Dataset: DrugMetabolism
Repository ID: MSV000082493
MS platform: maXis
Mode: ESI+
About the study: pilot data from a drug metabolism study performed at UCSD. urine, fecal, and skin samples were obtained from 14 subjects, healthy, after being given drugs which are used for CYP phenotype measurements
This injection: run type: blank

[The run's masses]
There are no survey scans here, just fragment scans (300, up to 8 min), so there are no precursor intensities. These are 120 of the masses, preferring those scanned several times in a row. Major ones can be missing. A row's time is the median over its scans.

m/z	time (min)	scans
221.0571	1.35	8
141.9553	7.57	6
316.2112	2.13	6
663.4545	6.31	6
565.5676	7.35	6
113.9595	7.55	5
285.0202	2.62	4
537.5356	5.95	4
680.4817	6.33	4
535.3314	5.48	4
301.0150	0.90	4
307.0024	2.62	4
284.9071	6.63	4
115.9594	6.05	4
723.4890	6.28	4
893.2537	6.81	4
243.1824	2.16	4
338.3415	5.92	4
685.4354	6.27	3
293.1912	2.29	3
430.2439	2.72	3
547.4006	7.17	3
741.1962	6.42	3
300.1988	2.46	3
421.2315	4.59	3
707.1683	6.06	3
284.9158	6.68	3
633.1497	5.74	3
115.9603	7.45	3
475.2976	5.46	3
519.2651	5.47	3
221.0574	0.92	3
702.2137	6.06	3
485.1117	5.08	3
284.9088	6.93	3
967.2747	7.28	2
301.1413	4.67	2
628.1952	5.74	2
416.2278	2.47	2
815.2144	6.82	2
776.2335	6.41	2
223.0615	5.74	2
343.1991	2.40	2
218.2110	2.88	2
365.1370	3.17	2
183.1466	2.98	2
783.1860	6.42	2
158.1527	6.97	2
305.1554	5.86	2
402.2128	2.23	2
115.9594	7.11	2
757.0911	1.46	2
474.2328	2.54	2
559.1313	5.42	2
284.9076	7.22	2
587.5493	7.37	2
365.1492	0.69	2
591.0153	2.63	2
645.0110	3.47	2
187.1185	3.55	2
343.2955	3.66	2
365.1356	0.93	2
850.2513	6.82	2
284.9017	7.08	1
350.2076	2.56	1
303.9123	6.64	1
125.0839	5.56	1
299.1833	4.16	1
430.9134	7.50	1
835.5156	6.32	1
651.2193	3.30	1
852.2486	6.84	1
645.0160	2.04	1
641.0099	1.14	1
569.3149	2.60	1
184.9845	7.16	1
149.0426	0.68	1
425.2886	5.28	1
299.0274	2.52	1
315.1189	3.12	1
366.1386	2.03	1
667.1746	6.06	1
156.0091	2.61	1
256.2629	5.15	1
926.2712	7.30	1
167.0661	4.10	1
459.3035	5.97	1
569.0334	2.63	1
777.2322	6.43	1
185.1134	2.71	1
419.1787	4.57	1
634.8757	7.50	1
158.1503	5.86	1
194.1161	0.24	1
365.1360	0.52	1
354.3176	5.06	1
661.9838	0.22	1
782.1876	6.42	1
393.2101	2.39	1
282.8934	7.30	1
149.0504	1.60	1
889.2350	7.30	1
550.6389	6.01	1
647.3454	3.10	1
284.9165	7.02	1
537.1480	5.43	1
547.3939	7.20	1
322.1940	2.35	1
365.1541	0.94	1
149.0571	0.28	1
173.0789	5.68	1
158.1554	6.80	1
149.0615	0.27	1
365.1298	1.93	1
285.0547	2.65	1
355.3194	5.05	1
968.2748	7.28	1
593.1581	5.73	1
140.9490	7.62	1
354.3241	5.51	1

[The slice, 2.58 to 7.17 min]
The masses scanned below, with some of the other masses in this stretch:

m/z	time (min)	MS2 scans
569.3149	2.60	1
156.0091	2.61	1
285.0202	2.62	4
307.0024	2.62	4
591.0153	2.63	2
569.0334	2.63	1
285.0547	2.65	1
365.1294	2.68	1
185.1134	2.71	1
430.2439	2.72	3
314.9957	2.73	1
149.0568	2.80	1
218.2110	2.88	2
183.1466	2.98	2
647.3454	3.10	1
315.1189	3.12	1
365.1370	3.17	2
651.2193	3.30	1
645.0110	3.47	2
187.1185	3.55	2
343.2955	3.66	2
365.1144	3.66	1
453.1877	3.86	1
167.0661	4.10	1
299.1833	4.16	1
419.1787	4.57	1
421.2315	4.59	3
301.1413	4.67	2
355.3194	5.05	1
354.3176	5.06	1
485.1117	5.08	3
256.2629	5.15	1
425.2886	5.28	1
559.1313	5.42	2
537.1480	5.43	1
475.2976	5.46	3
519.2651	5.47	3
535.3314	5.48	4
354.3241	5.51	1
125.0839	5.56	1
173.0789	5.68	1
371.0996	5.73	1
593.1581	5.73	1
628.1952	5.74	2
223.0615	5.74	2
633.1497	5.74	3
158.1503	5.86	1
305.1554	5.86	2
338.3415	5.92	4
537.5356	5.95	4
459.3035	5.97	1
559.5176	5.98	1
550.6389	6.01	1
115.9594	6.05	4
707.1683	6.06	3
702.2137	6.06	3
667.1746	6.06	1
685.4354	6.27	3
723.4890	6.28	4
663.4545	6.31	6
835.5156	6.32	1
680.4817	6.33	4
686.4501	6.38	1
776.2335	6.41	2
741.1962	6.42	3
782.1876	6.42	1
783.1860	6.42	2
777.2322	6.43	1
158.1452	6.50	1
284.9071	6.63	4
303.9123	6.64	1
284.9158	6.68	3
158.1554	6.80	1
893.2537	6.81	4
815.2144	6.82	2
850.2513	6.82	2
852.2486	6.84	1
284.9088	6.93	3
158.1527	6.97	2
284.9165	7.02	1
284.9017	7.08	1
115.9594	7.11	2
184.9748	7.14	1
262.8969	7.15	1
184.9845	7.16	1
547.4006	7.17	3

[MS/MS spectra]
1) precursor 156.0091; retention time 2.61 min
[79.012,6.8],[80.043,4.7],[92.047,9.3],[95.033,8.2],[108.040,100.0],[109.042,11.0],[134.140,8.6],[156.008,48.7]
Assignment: Ion formula C9H2NO2+; adduct and structure open. May be an in-source fragment. Much of the strong signal is not assigned to this ion.

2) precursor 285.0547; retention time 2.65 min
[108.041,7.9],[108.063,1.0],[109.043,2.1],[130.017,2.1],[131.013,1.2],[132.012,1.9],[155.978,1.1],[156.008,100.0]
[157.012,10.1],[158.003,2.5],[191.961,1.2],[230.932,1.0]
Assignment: Candidate ion formulas, none certain: C11H13N2O5S+, score 0.17.

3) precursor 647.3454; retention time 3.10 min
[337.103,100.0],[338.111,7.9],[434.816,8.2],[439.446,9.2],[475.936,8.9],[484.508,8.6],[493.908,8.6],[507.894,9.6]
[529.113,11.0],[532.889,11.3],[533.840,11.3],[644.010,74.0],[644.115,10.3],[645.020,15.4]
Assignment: Tentative composition C34H48N4NaO7+. Another ion of the same compound would help confirm this.

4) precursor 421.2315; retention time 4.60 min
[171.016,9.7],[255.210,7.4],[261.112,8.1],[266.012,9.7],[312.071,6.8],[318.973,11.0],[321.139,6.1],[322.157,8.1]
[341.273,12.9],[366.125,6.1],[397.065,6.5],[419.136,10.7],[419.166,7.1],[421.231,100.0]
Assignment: Tentative composition C18H39NaO7P+. A better scan would help confirm this.

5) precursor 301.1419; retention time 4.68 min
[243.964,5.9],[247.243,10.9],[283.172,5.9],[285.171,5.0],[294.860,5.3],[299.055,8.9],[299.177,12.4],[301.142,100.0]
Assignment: Tentative composition C16H22NaO4+. A better scan would help confirm this.

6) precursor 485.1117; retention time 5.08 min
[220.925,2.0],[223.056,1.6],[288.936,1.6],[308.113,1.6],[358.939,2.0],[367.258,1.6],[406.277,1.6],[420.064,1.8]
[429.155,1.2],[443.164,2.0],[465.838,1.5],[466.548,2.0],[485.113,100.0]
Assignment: Ion formula C23H21F3N2NaO3S+; adduct and structure open. Another ion of the same compound would help confirm this.

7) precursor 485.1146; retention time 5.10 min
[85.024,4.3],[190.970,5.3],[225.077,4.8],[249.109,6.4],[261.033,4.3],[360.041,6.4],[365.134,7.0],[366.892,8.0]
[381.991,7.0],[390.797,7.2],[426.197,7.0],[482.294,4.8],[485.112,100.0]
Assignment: Tentative composition C23H21F3N2NaO3S+. Another ion of the same compound would help confirm this. Confidence 0.67.

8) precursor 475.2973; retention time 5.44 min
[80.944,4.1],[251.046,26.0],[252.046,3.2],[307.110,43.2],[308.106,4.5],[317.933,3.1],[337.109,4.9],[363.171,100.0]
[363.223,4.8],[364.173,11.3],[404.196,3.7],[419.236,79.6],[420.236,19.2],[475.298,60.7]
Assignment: [M+H]+ of C28H43O4P; best candidate, uncertain: bis(2,4-ditert-butylphenyl) hydrogen phosphate, CC(C)(C)c1ccc(OP(=O)(O)Oc2ccc(C(C)(C)C)cc2C(C)(C)C)c(C(C)(C)C)c1. Confidence 0.56.
Peaks: m/z 475.298 precursor | m/z 419.236 C24H36O4P+ (loss of C4H8) | m/z 363.171 C20H28O4P+ (loss of C8H16) | m/z 307.110 C16H20O4P+ (loss of C12H24)
Candidates for C28H43O4P [M+H]+, with the chance of each: bis(2,4-ditert-butylphenyl) hydrogen phosphate, CC(C)(C)c1ccc(OP(=O)(O)Oc2ccc(C(C)(C)C)cc2C(C)(C)C)c(C(C)(C)C)c1 (0.56) | none of these (0.44)

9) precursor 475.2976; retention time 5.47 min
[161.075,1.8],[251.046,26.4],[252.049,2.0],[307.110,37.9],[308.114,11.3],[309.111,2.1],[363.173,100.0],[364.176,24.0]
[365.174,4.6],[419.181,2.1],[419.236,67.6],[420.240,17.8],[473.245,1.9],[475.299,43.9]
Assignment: [M+H]+ of C28H43O4P; best candidate, uncertain: bis(2,4-ditert-butylphenyl) hydrogen phosphate, CC(C)(C)c1ccc(OP(=O)(O)Oc2ccc(C(C)(C)C)cc2C(C)(C)C)c(C(C)(C)C)c1. Confidence 0.57. Class: Organic phosphoric acids and derivatives.
Peaks: m/z 475.299 precursor | m/z 419.236 C24H36O4P+ (loss of C4H8) | m/z 363.173 C20H28O4P+ (loss of C8H16) | m/z 307.110 C16H20O4P+ (loss of C12H24)
Candidates for C28H43O4P [M+H]+, with the chance of each: bis(2,4-ditert-butylphenyl) hydrogen phosphate, CC(C)(C)c1ccc(OP(=O)(O)Oc2ccc(C(C)(C)C)cc2C(C)(C)C)c(C(C)(C)C)c1 (0.57) | none of these (0.43)

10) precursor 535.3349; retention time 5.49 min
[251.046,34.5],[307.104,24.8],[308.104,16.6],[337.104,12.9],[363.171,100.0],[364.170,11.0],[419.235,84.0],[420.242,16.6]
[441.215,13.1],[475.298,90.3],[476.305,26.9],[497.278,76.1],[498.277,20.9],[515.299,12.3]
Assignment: Tentative composition C32H48NaO5+. Another ion of the same compound would help confirm this. Much of the strong signal is not assigned to this ion.

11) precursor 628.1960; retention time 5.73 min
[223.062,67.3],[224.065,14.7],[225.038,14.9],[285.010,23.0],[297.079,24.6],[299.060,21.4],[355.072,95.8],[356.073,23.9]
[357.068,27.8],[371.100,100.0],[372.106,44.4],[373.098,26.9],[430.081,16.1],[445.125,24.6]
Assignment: Reads as siloxane background ion. Confidence 0.95.

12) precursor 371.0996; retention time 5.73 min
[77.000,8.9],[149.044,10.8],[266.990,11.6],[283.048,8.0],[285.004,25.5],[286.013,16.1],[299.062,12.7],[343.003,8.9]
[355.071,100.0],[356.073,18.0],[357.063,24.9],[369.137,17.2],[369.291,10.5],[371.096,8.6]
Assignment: Reads as siloxane background ion. Confidence 0.95.

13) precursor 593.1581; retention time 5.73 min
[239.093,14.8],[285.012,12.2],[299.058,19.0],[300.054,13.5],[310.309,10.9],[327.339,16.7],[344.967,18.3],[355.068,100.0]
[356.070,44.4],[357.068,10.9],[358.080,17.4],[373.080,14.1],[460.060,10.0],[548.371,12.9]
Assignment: Reads as siloxane background ion. A better scan would help confirm this. Confidence 0.93.

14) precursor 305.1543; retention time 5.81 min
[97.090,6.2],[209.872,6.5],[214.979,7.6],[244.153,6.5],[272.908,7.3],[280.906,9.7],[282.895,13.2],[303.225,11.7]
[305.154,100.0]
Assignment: Tentative composition C16H22ClN4+. A better scan would help confirm this.

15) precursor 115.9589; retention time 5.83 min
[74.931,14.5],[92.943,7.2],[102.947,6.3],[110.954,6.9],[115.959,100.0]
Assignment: Reads as inorganic or metal-containing ion. Confidence 0.80.

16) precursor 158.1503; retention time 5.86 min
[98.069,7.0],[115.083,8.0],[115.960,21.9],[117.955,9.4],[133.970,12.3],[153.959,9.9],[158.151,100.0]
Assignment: Reads as inorganic or metal-containing ion. Confidence 0.80.

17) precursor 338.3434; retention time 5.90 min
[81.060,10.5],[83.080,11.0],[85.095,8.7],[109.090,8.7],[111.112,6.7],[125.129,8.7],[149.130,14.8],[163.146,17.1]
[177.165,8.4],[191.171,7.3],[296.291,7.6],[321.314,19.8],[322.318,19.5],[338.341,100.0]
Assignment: Ion formula C22H44NO+; adduct and structure open. A better scan would help confirm this.

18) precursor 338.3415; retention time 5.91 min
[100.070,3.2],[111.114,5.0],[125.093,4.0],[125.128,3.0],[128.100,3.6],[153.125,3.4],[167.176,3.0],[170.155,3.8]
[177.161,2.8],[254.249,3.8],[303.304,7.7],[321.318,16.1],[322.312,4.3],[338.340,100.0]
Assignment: Ion formula C22H44NO+; adduct and structure open.

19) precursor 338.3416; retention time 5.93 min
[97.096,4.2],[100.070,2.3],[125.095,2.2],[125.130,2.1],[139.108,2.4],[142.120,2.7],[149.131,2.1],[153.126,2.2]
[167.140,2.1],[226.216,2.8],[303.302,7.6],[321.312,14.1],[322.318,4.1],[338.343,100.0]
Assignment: Tentatively the lipid FA 22:1 amide (C22H43NO, [M+H]+).

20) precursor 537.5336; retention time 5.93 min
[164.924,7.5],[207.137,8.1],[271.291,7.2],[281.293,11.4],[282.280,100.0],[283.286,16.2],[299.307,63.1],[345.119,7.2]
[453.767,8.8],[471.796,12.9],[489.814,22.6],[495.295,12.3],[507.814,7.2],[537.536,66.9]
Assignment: Tentative composition C34H69N2O2+. Confidence 0.59. Class: Fatty Acyls.
Peaks: m/z 537.536 precursor | m/z 299.307 C18H39N2O+ | m/z 282.280 C18H36NO+ | m/z 281.293 C18H37N2+ | m/z 207.137 C13H19O2+
Candidates for C34H68N2O2 [M+H]+, with the chance of each: N-[2-(hexadecanoylamino)ethyl]hexadecanamide, CCCCCCCCCCCCCCCC(=O)NCCNC(=O)CCCCCCCCCCCCCCC (0.21) | 2-hexyl-N-[2-(2-hexyldecanoylamino)ethyl]decanamide, CCCCCCCCC(CCCCCC)C(=O)NCCNC(=O)C(CCCCCC)CCCCCCCC (0.03) | none of these (0.76)

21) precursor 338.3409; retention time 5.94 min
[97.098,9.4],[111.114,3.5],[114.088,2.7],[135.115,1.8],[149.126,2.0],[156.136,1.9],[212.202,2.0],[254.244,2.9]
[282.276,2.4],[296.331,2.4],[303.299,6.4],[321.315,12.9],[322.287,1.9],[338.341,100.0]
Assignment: Likely the lipid FA 22:1 amide (C22H43NO, [M+H]+).

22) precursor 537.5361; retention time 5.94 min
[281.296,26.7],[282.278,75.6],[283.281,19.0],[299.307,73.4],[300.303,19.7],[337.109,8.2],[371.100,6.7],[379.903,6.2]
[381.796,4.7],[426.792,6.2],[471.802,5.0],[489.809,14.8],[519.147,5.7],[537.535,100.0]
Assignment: Tentative composition C34H69N2O2+. Confidence 0.57.
Peaks: m/z 537.535 precursor | m/z 299.307 C18H39N2O+ | m/z 282.278 C18H36NO+ | m/z 281.296 C18H37N2+
Candidates for C34H68N2O2 [M+H]+, with the chance of each: N-[2-(hexadecanoylamino)ethyl]hexadecanamide, CCCCCCCCCCCCCCCC(=O)NCCNC(=O)CCCCCCCCCCCCCCC (0.31) | none of these (0.69)

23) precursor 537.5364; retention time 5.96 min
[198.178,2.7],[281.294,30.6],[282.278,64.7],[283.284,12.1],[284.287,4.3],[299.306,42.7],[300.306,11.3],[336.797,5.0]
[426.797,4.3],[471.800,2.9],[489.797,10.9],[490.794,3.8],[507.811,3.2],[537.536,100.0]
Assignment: Tentatively N-[2-(hexadecanoylamino)ethyl]hexadecanamide, CCCCCCCCCCCCCCCC(=O)NCCNC(=O)CCCCCCCCCCCCCCC or a related isomer (C34H68N2O2, [M+H]+). Confidence 0.62. Class: Fatty Acyls.
Peaks: m/z 537.536 precursor | m/z 299.306 C18H39N2O+ | m/z 282.278 C18H36NO+ | m/z 281.294 C18H37N2+

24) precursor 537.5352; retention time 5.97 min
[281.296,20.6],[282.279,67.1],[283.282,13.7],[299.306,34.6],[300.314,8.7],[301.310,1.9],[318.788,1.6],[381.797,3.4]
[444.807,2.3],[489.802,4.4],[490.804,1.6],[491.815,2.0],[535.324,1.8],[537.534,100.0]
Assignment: Tentatively N-[2-(hexadecanoylamino)ethyl]hexadecanamide, CCCCCCCCCCCCCCCC(=O)NCCNC(=O)CCCCCCCCCCCCCCC or a related isomer (C34H68N2O2, [M+H]+). Confidence 0.65.
Peaks: m/z 537.534 precursor | m/z 299.306 C18H39N2O+ | m/z 282.279 C18H36NO+ | m/z 281.296 C18H37N2+

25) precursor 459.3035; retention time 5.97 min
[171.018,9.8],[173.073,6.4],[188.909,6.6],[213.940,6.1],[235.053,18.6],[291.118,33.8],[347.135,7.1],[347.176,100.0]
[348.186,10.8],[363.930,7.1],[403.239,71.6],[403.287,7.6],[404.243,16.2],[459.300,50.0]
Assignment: [M+H]+ of C28H43O3P; best candidate, uncertain: bis(2,4-ditert-butylphenyl) hydrogen phosphite, CC(C)(C)c1ccc(OP(O)Oc2ccc(C(C)(C)C)cc2C(C)(C)C)c(C(C)(C)C)c1. Confidence 0.52.
Peaks: m/z 459.300 precursor | m/z 403.239 C24H36O3P+ (loss of C4H8) | m/z 347.176 C20H28O3P+ (loss of C8H16)
Candidates for C28H43O3P [M+H]+, with the chance of each: bis(2,4-ditert-butylphenyl) hydrogen phosphite, CC(C)(C)c1ccc(OP(O)Oc2ccc(C(C)(C)C)cc2C(C)(C)C)c(C(C)(C)C)c1 (0.52) | bis(2,6-ditert-butylphenyl) hydrogen phosphite, CC(C)(C)c1cccc(C(C)(C)C)c1OP(O)Oc1c(C(C)(C)C)cccc1C(C)(C)C (0.03) | none of these (0.45)

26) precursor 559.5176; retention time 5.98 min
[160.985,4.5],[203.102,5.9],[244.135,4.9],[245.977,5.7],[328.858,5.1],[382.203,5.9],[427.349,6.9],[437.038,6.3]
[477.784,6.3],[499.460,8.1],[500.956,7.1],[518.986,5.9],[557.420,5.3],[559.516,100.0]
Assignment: Appears at about the same time as scan 23, and together they fit one molecule, C34H68N2O2, as [M+H]+ there and [M+Na]+ here. So this ion is probably C34H68N2NaO2+.

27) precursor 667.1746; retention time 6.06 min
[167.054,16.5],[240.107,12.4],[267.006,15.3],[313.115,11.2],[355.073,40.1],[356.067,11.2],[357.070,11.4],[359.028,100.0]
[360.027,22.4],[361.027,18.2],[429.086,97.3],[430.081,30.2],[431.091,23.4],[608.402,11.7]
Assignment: Reads as siloxane background ion. A better scan would help confirm this. Confidence 0.93.

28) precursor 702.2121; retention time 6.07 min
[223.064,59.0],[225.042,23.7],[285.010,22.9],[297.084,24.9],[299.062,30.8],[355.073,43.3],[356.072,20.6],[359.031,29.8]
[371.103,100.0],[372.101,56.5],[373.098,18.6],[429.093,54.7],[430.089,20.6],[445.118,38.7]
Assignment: Reads as siloxane background ion. Confidence 0.95.

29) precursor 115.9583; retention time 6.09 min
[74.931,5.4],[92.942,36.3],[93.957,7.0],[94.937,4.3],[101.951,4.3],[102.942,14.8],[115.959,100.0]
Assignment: Reads as inorganic or metal-containing ion. Confidence 0.80.

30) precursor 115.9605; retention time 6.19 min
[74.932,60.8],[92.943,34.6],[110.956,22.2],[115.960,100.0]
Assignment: Reads as inorganic or metal-containing ion. Confidence 0.80.

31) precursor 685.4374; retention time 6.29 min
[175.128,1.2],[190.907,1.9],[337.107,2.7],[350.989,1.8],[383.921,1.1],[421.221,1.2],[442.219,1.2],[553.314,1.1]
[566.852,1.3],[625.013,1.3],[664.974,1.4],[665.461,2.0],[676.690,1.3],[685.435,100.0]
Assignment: Ion formula C42H63NaO4P+; adduct and structure open. Another ion of the same compound would help confirm this.

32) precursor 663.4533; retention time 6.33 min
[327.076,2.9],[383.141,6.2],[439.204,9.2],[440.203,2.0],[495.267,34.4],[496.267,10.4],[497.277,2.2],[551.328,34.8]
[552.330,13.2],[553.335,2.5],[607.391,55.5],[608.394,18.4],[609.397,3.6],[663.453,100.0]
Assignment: Putatively Tris(2,4-di-tert-butylphenyl)phosphate (C42H63O4P, [M+H]+): CC(C)(C)c1ccc(OP(=O)(Oc2ccc(C(C)(C)C)cc2C(C)(C)C)Oc2ccc(C(C)(C)C)cc2C(C)(C)C)c(C(C)(C)C)c1.
Peaks: m/z 663.453 precursor | m/z 607.391 C38H56O4P+ (loss of C4H8) | m/z 551.328 C34H48O4P+ (loss of C8H16) | m/z 497.277 C30H42O4P+ (loss of C12H22) | m/z 495.267 C30H40O4P+ (loss of C12H24) | m/z 439.204 C26H32O4P+ | m/z 383.141 C22H24O4P+

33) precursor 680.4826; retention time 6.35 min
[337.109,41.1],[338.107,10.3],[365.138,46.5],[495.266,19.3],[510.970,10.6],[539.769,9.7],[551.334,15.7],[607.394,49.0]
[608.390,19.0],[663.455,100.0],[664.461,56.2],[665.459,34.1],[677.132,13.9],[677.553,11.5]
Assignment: Appears at about the same time as scan 32, and the two masses fit one molecule, C42H63O4P, as [M+H]+ there and [M+NH4]+ here. [M+NH4]+ of C42H63O4P, probably Tris(2,4-di-tert-butylphenyl)phosphate, CC(C)(C)c1ccc(OP(=O)(Oc2ccc(C(C)(C)C)cc2C(C)(C)C)Oc2ccc(C(C)(C)C)cc2C(C)(C)C)c(C(C)(C)C)c1. A better scan would help confirm this. Confidence 0.72.
Peaks: m/z 663.455 C42H64O4P+ (loss of NH3) | m/z 607.394 C38H56O4P+ (loss of C4H11N) | m/z 495.266 C30H40O4P+ (loss of C12H27N)
Candidates for C42H63O4P [M+NH4]+, with the chance of each: Tris(2,4-di-tert-butylphenyl)phosphate, CC(C)(C)c1ccc(OP(=O)(Oc2ccc(C(C)(C)C)cc2C(C)(C)C)Oc2ccc(C(C)(C)C)cc2C(C)(C)C)c(C(C)(C)C)c1 (0.72) | none of these (0.28)

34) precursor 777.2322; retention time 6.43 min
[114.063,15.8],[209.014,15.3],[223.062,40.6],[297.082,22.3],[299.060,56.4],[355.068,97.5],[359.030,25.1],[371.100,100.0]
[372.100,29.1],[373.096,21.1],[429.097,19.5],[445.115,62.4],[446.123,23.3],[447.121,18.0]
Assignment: Reads as siloxane background ion. A better scan would help confirm this. Confidence 0.93.

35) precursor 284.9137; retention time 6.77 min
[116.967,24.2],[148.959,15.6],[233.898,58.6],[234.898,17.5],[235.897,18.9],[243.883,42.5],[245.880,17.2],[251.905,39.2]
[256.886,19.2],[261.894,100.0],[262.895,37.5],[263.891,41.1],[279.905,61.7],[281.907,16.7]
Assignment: Reads as inorganic or metal-containing ion. A better scan would help confirm this. Confidence 0.78.

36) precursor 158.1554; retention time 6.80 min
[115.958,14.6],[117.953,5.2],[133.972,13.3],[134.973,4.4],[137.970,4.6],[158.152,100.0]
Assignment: Reads as inorganic or metal-containing ion. Confidence 0.80.

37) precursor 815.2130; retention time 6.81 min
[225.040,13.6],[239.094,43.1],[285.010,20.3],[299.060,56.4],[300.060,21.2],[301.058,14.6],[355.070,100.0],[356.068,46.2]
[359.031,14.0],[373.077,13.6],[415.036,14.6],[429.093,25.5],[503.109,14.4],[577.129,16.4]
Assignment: Reads as siloxane background ion. Confidence 0.95.

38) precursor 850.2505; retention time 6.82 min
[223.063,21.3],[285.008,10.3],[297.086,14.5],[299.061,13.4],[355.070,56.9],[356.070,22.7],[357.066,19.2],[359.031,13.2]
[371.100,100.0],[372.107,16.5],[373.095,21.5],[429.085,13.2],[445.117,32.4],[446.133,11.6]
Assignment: Reads as siloxane background ion. Confidence 0.95.

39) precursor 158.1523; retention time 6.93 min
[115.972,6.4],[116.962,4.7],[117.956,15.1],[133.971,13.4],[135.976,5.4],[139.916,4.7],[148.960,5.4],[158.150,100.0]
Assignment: Reads as inorganic or metal-containing ion. A better scan would help confirm this. Confidence 0.75.

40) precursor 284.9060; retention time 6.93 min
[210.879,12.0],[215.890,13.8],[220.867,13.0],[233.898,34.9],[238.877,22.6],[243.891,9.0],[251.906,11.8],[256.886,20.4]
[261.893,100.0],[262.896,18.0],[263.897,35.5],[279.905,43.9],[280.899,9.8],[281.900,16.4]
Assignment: Reads as inorganic or metal-containing ion. A better scan would help confirm this. Confidence 0.77.

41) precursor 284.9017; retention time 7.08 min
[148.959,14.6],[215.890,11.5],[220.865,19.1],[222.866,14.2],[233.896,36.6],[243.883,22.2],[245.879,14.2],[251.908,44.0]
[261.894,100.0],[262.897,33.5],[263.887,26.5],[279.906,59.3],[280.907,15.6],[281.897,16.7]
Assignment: Reads as inorganic or metal-containing ion. Confidence 0.80.

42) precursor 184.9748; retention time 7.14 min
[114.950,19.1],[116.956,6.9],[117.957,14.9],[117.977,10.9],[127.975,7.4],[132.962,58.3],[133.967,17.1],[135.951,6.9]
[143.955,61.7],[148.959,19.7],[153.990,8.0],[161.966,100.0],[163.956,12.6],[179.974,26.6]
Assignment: Reads as inorganic or metal-containing ion. Confidence 0.80.

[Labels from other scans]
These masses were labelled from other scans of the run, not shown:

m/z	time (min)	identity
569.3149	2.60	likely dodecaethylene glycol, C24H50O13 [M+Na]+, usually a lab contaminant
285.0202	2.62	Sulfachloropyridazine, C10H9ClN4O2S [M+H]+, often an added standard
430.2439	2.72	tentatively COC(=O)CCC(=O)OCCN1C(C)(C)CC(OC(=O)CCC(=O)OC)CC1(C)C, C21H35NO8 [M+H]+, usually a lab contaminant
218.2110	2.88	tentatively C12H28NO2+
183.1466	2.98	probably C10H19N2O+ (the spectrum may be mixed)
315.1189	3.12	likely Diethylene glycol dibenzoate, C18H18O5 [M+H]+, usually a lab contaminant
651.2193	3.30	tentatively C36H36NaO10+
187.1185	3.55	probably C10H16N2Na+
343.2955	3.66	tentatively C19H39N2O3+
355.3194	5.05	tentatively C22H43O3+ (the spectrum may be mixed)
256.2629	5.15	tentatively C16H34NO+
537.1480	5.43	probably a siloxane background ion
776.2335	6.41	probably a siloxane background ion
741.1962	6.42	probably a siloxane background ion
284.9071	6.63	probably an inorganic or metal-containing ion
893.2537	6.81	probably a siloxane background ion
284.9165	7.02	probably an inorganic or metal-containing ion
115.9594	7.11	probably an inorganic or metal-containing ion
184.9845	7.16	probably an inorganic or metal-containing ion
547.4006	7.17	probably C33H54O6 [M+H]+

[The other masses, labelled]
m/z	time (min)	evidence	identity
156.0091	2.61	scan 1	probably C9H2NO2+ (the spectrum may be mixed)
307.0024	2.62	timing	probably [M+Na]+ of the molecule that gives 285.0202 (Sulfachloropyridazine), often an added standard
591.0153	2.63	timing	probably [2M+Na]+ of the molecule that gives 285.0202 (Sulfachloropyridazine), often an added standard
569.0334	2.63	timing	probably [2M+H]+ of the molecule that gives 285.0202 (Sulfachloropyridazine), often an added standard
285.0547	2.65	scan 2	no label
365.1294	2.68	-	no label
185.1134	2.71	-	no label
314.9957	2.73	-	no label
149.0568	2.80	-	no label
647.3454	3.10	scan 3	tentatively C34H48N4NaO7+
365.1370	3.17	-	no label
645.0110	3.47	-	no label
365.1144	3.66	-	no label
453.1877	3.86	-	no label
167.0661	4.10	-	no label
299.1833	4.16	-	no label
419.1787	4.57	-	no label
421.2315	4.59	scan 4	tentatively C18H39NaO7P+
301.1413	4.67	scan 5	tentatively C16H22NaO4+
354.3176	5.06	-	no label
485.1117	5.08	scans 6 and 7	probably C23H21F3N2NaO3S+
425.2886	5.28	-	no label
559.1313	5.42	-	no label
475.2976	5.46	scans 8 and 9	tentatively bis(2,4-ditert-butylphenyl) hydrogen phosphate, C28H43O4P [M+H]+, usually a lab contaminant
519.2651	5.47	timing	probably [M+2Na-H]+ of the molecule that gives 475.2976 (C28H43O4P), usually a lab contaminant
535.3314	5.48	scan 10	tentatively C32H48NaO5+ (the spectrum may be mixed)
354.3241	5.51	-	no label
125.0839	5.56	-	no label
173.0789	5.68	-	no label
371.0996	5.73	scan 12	probably a siloxane background ion
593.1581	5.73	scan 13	probably a siloxane background ion
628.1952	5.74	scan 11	probably a siloxane background ion
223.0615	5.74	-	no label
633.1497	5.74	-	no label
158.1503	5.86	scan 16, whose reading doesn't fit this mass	no label
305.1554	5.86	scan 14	tentatively C16H22ClN4+
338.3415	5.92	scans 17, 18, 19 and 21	likely FA 22:1 amide, C22H43NO [M+H]+, usually a lab contaminant
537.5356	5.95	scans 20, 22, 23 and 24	tentatively N-[2-(hexadecanoylamino)ethyl]hexadecanamide or an isomer, C34H68N2O2 [M+H]+, usually a lab contaminant
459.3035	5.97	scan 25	tentatively bis(2,4-ditert-butylphenyl) hydrogen phosphite, C28H43O3P [M+H]+, usually a lab contaminant
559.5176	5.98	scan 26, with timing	probably [M+Na]+ of the molecule that gives 537.5356 (tentatively N-[2-(hexadecanoylamino)ethyl]hexadecanamide or an isomer), usually a lab contaminant
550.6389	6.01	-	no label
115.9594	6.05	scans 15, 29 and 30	probably an inorganic or metal-containing ion
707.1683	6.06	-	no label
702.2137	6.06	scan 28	probably a siloxane background ion
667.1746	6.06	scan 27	probably a siloxane background ion
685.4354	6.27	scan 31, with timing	probably [M+Na]+ of the molecule that gives 663.4545 (putatively Tris(2,4-di-tert-butylphenyl)phosphate), usually a lab contaminant
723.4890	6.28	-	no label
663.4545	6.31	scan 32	putatively Tris(2,4-di-tert-butylphenyl)phosphate, C42H63O4P [M+H]+, usually a lab contaminant
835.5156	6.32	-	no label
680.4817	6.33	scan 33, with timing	probably [M+NH4]+ of the molecule that gives 663.4545 (putatively Tris(2,4-di-tert-butylphenyl)phosphate), usually a lab contaminant
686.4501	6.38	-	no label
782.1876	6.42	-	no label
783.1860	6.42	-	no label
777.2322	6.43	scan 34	probably a siloxane background ion
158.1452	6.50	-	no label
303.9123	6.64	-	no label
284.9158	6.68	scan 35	probably an inorganic or metal-containing ion
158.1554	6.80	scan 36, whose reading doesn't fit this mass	no label
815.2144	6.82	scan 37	probably a siloxane background ion
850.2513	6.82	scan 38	probably a siloxane background ion
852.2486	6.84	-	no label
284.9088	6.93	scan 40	probably an inorganic or metal-containing ion
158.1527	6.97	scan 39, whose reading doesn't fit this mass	no label
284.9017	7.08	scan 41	probably an inorganic or metal-containing ion
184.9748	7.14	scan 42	probably an inorganic or metal-containing ion
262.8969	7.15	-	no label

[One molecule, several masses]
- At 2.62 min, 4 masses probably come from one molecule, Sulfachloropyridazine (C10H9ClN4O2S), often an added standard: 285.0202 [M+H]+, 307.0024 [M+Na]+, 569.0334 [2M+H]+ and 591.0153 [2M+Na]+.
- At 5.46 min, 2 masses probably come from one molecule, tentatively bis(2,4-ditert-butylphenyl) hydrogen phosphate (C28H43O4P), usually a lab contaminant: 475.2976 [M+H]+ and 519.2651 [M+2Na-H]+.
- At 5.95 min, 2 masses probably come from one molecule, tentatively N-[2-(hexadecanoylamino)ethyl]hexadecanamide or an isomer (C34H68N2O2), usually a lab contaminant: 537.5356 [M+H]+ and 559.5176 [M+Na]+.
- At 6.31 min, 3 masses probably come from one molecule, putatively Tris(2,4-di-tert-butylphenyl)phosphate (C42H63O4P), usually a lab contaminant: 663.4545 [M+H]+, 685.4354 [M+Na]+ and 680.4817 [M+NH4]+.